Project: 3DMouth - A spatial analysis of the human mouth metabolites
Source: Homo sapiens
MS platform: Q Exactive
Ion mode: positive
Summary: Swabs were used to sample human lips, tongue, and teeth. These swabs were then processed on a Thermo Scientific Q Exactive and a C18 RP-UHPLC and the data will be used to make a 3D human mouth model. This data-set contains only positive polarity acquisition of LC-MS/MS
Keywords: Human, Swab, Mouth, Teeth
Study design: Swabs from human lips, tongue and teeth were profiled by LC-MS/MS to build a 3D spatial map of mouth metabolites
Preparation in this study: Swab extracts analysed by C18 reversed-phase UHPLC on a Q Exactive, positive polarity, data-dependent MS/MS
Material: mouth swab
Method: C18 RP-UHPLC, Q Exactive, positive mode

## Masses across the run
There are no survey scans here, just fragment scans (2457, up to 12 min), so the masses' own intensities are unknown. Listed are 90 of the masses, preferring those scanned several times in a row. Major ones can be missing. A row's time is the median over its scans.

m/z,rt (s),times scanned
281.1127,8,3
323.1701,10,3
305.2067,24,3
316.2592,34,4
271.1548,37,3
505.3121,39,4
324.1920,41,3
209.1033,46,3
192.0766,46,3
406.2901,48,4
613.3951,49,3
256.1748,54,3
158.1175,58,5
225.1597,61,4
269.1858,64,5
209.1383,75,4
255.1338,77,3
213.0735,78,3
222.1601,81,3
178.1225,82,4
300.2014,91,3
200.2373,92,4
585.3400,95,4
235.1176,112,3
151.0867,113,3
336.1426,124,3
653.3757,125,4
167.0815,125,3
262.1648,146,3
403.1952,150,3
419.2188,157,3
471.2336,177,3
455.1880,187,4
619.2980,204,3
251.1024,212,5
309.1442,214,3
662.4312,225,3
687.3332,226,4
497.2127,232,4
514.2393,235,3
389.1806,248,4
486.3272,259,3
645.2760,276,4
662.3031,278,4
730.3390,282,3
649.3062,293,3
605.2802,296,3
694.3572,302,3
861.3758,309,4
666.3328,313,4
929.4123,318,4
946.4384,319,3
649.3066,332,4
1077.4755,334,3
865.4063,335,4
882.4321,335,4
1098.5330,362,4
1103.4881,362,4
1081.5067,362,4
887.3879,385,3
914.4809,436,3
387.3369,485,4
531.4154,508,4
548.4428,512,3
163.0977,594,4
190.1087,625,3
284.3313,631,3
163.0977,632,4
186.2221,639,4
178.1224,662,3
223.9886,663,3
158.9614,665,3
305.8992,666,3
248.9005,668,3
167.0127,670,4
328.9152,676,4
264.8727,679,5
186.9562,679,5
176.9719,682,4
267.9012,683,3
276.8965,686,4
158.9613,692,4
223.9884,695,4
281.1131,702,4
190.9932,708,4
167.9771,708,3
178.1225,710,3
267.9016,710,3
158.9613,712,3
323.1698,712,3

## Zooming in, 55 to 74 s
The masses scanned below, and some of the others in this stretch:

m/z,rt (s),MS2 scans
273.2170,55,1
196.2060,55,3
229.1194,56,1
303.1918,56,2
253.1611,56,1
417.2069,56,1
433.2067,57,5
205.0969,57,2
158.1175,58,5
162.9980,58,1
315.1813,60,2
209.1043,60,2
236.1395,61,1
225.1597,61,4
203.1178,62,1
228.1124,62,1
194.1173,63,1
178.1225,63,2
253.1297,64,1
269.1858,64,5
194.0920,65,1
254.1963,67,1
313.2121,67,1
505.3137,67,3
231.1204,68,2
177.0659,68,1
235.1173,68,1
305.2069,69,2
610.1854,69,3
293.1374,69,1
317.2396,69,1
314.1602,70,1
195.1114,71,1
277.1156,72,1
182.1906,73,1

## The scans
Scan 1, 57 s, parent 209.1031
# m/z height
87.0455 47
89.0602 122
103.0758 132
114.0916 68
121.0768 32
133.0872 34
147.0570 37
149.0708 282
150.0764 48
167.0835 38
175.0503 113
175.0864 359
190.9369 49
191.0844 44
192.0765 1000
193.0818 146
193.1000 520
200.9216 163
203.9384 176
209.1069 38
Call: Composition C9H13N4O2+; not identified further. A better scan would help confirm this. Estimated probability 0.98.
Structure candidates, most likely first: 0.17 [3-(carbamoylamino)-4-methylphenyl]urea, Cc1ccc(NC(N)=O)cc1NC(N)=O as [M+H]+ | 0.05 [3-(carbamoylamino)-2-methylphenyl]urea, Cc1c(NC(N)=O)cccc1NC(N)=O as [M+H]+ | 0.05 (3-isocyanato-4-methylphenyl)urea, Cc1ccc(NC(N)=O)cc1N=C=O as [M+NH4]+ | 0.73 none of these
Fragment ions: 87.0455: C4H7O2+ | 103.0758: C5H11O2+ | 114.0916: C6H12NO+ loss of C3HN3O | 149.0708: C8H9N2O+ loss of CH4N2O | 192.0765: C9H10N3O2+ loss of NH3

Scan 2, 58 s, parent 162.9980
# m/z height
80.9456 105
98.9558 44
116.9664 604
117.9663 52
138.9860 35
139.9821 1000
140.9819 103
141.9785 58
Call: Likely inorganic or metal-containing ion. Estimated probability 0.80.

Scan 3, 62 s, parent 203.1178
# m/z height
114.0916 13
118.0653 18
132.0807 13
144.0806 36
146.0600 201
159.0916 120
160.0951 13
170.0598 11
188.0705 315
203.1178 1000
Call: Composition C12H15N2O+; not identified further. A better scan would help confirm this. Estimated probability 0.92.
Fragment ions: 114.0916: C6H12NO+ loss of C6H3N | 118.0653: C8H8N+ loss of C4H7NO | 132.0807: C9H10N+ loss of C3H5NO | 144.0806: C10H10N+ loss of C2H5NO | 146.0600: C9H8NO+ loss of C3H7N | 159.0916: C10H11N2+ loss of C2H4O | 203.1178: C12H15N2O+ (precursor)

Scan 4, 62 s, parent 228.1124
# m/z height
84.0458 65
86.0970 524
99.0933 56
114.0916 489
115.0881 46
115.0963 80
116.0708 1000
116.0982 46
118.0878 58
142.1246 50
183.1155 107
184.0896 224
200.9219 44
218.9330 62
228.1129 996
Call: Best ion formula, uncertain: C11H15N3NaO+. This ion alone may not settle the call.

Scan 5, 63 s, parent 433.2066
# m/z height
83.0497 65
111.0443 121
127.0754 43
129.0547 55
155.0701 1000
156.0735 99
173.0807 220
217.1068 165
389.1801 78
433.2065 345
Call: Tentatively 1,4,7,14,17,20-hexaoxacyclohexacosane-8,13,21,26-tetrone, O=C1CCCCC(=O)OCCOCCOC(=O)CCCCC(=O)OCCOCCO1 (C20H32O10, [M+H]+). Estimated probability 0.67. Class: Carboxylic acids and derivatives.
Structure candidates for C20H32O10 [M+H]+, most likely first: 0.67 1,4,7,14,17,20-hexaoxacyclohexacosane-8,13,21,26-tetrone, O=C1CCCCC(=O)OCCOCCOC(=O)CCCCC(=O)OCCOCCO1 | 0.33 none of these
Fragment ions: 83.0497: C5H7O+ | 111.0443: C6H7O2+ | 127.0754: C7H11O2+ | 129.0547: C6H9O3+ | 173.0807: C8H13O4+ | 217.1068: C10H17O5+ | 389.1801: C18H29O9+ loss of C2H4O | 433.2065: C20H33O10+ (precursor)

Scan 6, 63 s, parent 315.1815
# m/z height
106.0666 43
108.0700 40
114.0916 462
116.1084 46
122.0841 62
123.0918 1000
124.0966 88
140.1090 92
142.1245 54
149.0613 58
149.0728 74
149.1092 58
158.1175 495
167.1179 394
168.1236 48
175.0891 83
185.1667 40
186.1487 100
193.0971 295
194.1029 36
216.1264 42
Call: Candidate ion formulas, none certain: C17H23N4O2+ 0.32. Low-mass fragments fit 142.1245 C8H16NO+.

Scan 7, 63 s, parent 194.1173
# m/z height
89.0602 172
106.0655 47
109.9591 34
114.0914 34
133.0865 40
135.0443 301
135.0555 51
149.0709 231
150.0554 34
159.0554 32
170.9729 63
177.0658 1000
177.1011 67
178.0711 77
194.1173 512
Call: Composition C11H16NO2+; not identified further. Much of the strong signal is not assigned to this ion.

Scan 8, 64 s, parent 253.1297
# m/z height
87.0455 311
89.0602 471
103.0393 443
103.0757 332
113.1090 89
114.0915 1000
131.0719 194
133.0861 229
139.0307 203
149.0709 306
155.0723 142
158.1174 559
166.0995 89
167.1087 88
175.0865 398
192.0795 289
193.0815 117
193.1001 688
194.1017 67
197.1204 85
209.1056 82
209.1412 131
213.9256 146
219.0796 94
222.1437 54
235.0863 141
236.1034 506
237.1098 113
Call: Precursor loses NH3 to 236.1034, CO2 to 209.1412. Low-mass fragments fit 167.1087 C10H15O2+, 113.1090 C6H13N2+, 103.0393 C4H7O3+, 89.0602 C4H9O2+, 87.0455 C4H7O2+. Often a marker: 89.0602 (polyethylene glycol unit); isomers are possible.

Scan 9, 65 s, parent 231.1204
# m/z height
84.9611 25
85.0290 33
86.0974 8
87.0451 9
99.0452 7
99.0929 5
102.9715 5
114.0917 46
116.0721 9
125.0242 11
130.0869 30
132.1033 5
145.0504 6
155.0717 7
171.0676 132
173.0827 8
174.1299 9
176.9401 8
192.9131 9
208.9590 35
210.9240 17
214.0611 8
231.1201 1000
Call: Best ion formula, uncertain: C9H20NaO5+. A better scan would help confirm this.

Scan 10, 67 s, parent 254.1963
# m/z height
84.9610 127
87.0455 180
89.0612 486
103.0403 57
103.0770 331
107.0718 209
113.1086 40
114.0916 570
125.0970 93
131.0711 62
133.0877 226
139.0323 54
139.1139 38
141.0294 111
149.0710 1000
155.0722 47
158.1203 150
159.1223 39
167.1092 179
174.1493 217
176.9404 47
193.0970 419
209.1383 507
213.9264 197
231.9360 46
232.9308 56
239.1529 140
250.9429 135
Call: Best ion formula, uncertain: C11H28NO5+. A better scan would help confirm this. Estimated probability 0.77.
Fragment ions: 87.0455: C4H7O2+ | 89.0612: C4H9O2+ | 103.0403: C4H7O3+ | 103.0770: C5H11O2+ | 107.0718: C4H11O3+ | 125.0970: C8H13O+ | 131.0711: C6H11O3+ | 133.0877: C6H13O3+ | 174.1493: C9H20NO2+ | 209.1383: C9H21O5+ loss of C2H7N

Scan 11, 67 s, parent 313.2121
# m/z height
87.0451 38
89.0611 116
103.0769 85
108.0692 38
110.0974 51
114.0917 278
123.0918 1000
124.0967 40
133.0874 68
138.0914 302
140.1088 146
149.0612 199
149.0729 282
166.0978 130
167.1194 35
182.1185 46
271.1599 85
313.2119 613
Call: Candidate ion formulas, none certain: C16H29N2O4+ 0.42. Low-mass fragments fit 140.1088 C8H14NO+, 110.0974 C7H12N+, 103.0769 C5H11O2+, 89.0611 C4H9O2+.

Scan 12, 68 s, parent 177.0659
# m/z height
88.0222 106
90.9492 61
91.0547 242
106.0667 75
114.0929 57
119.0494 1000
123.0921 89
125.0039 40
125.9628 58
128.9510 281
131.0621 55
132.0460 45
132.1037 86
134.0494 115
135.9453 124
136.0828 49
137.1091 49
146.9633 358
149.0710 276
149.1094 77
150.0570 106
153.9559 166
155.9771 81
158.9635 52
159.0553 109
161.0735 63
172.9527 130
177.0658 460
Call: Likely formula C9H8N2O2 ([M+H]+, ion C9H9N2O2+). Estimated probability 0.82.
Fragment ions: 91.0547: C7H7+ loss of C2H2N2O2 | 106.0667: C7H8N+ loss of C2HNO2 | 119.0494: C8H7O+ loss of CH2N2O | 131.0621: C8H7N2+ loss of CH2O2 | 132.0460: C8H6NO+ loss of CH3NO | 149.0710: C8H9N2O+ loss of CO | 159.0553: C9H7N2O+ loss of H2O | 177.0658: C9H9N2O2+ (precursor)

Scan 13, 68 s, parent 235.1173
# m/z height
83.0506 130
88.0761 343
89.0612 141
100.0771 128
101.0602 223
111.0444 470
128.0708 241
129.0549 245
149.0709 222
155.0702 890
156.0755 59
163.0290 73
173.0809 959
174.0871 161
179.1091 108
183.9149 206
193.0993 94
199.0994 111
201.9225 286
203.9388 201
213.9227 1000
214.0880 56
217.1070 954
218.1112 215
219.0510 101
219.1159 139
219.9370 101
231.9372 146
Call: Likely formula C10H18O6 ([M+H]+, ion C10H19O6+). Estimated probability 0.97.
Structure candidates for C10H18O6 [M+H]+, most likely first: 0.10 6-[2-(2-hydroxyethoxy)ethoxy]-6-oxohexanoic acid, O=C(O)CCCCC(=O)OCCOCCO | 0.06 bis(2-hydroxyethyl) hexanedioate, O=C(CCCCC(=O)OCCO)OCCO | 0.84 none of these
Fragment ions: 83.0506: C5H7O+ | 89.0612: C4H9O2+ | 101.0602: C5H9O2+ | 111.0444: C6H7O2+ | 129.0549: C6H9O3+ | 173.0809: C8H13O4+ loss of C2H6O2 | 217.1070: C10H17O5+ loss of H2O

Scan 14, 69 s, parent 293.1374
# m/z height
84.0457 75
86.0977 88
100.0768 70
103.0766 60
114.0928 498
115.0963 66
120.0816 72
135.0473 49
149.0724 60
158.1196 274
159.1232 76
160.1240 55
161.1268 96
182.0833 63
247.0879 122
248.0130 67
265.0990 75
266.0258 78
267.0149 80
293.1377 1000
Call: Low-mass fragments fit 120.0816 C8H10N+, 114.0928 C6H12NO+, 103.0766 C5H11O2+, 86.0977 C5H12N+, 84.0457 C4H6NO+. Often a marker: 86.0977 (leucine or isoleucine immonium), 84.0457 (glutamate or glutamine fragment); isomers are possible.

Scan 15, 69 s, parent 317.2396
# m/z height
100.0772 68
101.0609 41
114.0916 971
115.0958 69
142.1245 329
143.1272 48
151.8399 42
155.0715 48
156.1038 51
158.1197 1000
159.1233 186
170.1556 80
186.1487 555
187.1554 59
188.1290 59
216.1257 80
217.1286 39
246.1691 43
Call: Low-mass fragments fit 170.1556 C10H20NO+, 142.1245 C8H16NO+, 100.0772 C5H10NO+.

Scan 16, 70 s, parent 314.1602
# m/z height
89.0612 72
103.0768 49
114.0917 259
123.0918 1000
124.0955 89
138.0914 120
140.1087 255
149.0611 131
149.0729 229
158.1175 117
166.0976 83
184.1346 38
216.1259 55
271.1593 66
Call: Best ion formula, uncertain: C16H20N5O2+. A better scan would help confirm this. Estimated probability 0.77.
Fragment ions: 103.0768: C5H11O2+ | 114.0917: C6H12NO+ | 123.0918: C7H11N2+ | 138.0914: C8H12NO+ | 140.1087: C8H14NO+ | 149.0611: C9H9O2+ | 158.1175: C8H16NO2+ | 166.0976: C8H12N3O+ | 216.1259: C11H14N5+ loss of C5H6O2

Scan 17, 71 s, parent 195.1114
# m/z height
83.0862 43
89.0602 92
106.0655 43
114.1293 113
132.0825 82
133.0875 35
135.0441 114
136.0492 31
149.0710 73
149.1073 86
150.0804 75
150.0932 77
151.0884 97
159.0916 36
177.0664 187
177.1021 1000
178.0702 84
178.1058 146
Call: Best ion formula, uncertain: C10H15N2O2+. This ion alone may not settle the call. Estimated probability 0.59.
Fragment ions: 83.0862: C6H11+ | 106.0655: C7H8N+ loss of C3H7NO2 | 132.0825: C9H10N+ loss of CH5NO2 | 135.0441: C8H7O2+ loss of C2H8N2 | 149.0710: C8H9N2O+ loss of C2H6O | 149.1073: C9H13N2+ loss of CH2O2 | 150.0932: C9H12NO+ loss of CH3NO | 151.0884: C8H11N2O+ loss of C2H4O | 177.1021: C10H13N2O+ loss of H2O

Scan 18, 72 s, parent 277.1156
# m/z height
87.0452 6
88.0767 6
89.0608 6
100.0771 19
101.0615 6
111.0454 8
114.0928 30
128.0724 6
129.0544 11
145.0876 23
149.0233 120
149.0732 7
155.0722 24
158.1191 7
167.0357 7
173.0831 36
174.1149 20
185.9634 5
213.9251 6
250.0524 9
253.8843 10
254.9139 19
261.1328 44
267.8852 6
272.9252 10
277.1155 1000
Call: [M+Na]+ of C12H18N2O4; a weak lead is Cc1ccc(NC(=O)OCCOCCO)cc1N or something close to it. Estimated probability 0.50. Class: Benzene and substituted derivatives. This ion alone may not settle the call.
Fragment ions: 87.0452: C4H7O2+ | 88.0767: C4H10NO+ | 89.0608: C4H9O2+ | 100.0771: C5H10NO+ | 101.0615: C5H9O2+ | 111.0454: C6H7O2+ | 114.0928: C6H12NO+ | 128.0724: C6H10NO2+ | 129.0544: C6H9O3+ | 145.0876: C7H13O3+ | 149.0233: C8H5O3+ | 158.1191: C8H16NO2+ | 167.0357: C8H7O4+ | 277.1155: C12H18N2NaO4+ (precursor)

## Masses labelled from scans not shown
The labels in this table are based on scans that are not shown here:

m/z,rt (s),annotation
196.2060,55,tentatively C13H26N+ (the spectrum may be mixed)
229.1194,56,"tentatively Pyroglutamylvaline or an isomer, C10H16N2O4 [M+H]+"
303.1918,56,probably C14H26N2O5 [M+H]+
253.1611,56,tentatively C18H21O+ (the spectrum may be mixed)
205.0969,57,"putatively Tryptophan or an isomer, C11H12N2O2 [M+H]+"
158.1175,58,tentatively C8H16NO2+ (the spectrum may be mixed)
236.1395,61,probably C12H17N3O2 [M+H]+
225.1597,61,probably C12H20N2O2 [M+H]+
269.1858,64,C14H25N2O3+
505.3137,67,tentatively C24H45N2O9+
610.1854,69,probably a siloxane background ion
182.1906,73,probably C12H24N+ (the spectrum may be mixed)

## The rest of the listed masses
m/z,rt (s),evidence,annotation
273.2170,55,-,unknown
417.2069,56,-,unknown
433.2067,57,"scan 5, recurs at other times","tentatively 1,4,7,14,17,20-hexaoxacyclohexacosane-8,13,21,26-tetrone, C20H32O10 [M+H]+, usually a lab contaminant (perhaps background, or a peak's tail)"
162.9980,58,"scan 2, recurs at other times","probably an inorganic or metal-containing ion (perhaps background, or a peak's tail)"
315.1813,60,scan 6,unknown
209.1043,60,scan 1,probably C9H13N4O2+
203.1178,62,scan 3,probably C12H15N2O+
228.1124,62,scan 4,tentatively C11H15N3NaO+
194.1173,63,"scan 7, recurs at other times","probably C11H16NO2+ (the spectrum may be mixed) (perhaps background, or a peak's tail)"
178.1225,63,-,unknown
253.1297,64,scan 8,unknown
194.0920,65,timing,probably [M+NH4]+ of the molecule that gives 177.0659 (C9H8N2O2)
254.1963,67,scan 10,tentatively C11H28NO5+
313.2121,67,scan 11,unknown
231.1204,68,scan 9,tentatively C9H20NaO5+
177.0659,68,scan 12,probably C9H8N2O2 [M+H]+
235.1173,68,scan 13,probably C10H18O6 [M+H]+
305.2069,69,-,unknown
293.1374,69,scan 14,unknown
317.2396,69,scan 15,unknown
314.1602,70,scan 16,tentatively C16H20N5O2+
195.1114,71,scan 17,tentatively C10H15N2O2+
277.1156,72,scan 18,"tentatively Cc1ccc(NC(=O)OCCOCCO)cc1N or an isomer, C12H18N2O4 [M+Na]+"

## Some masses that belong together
- At 68 s, 2 masses probably come from one molecule, C9H8N2O2: 177.0659 [M+H]+ and 194.0920 [M+NH4]+.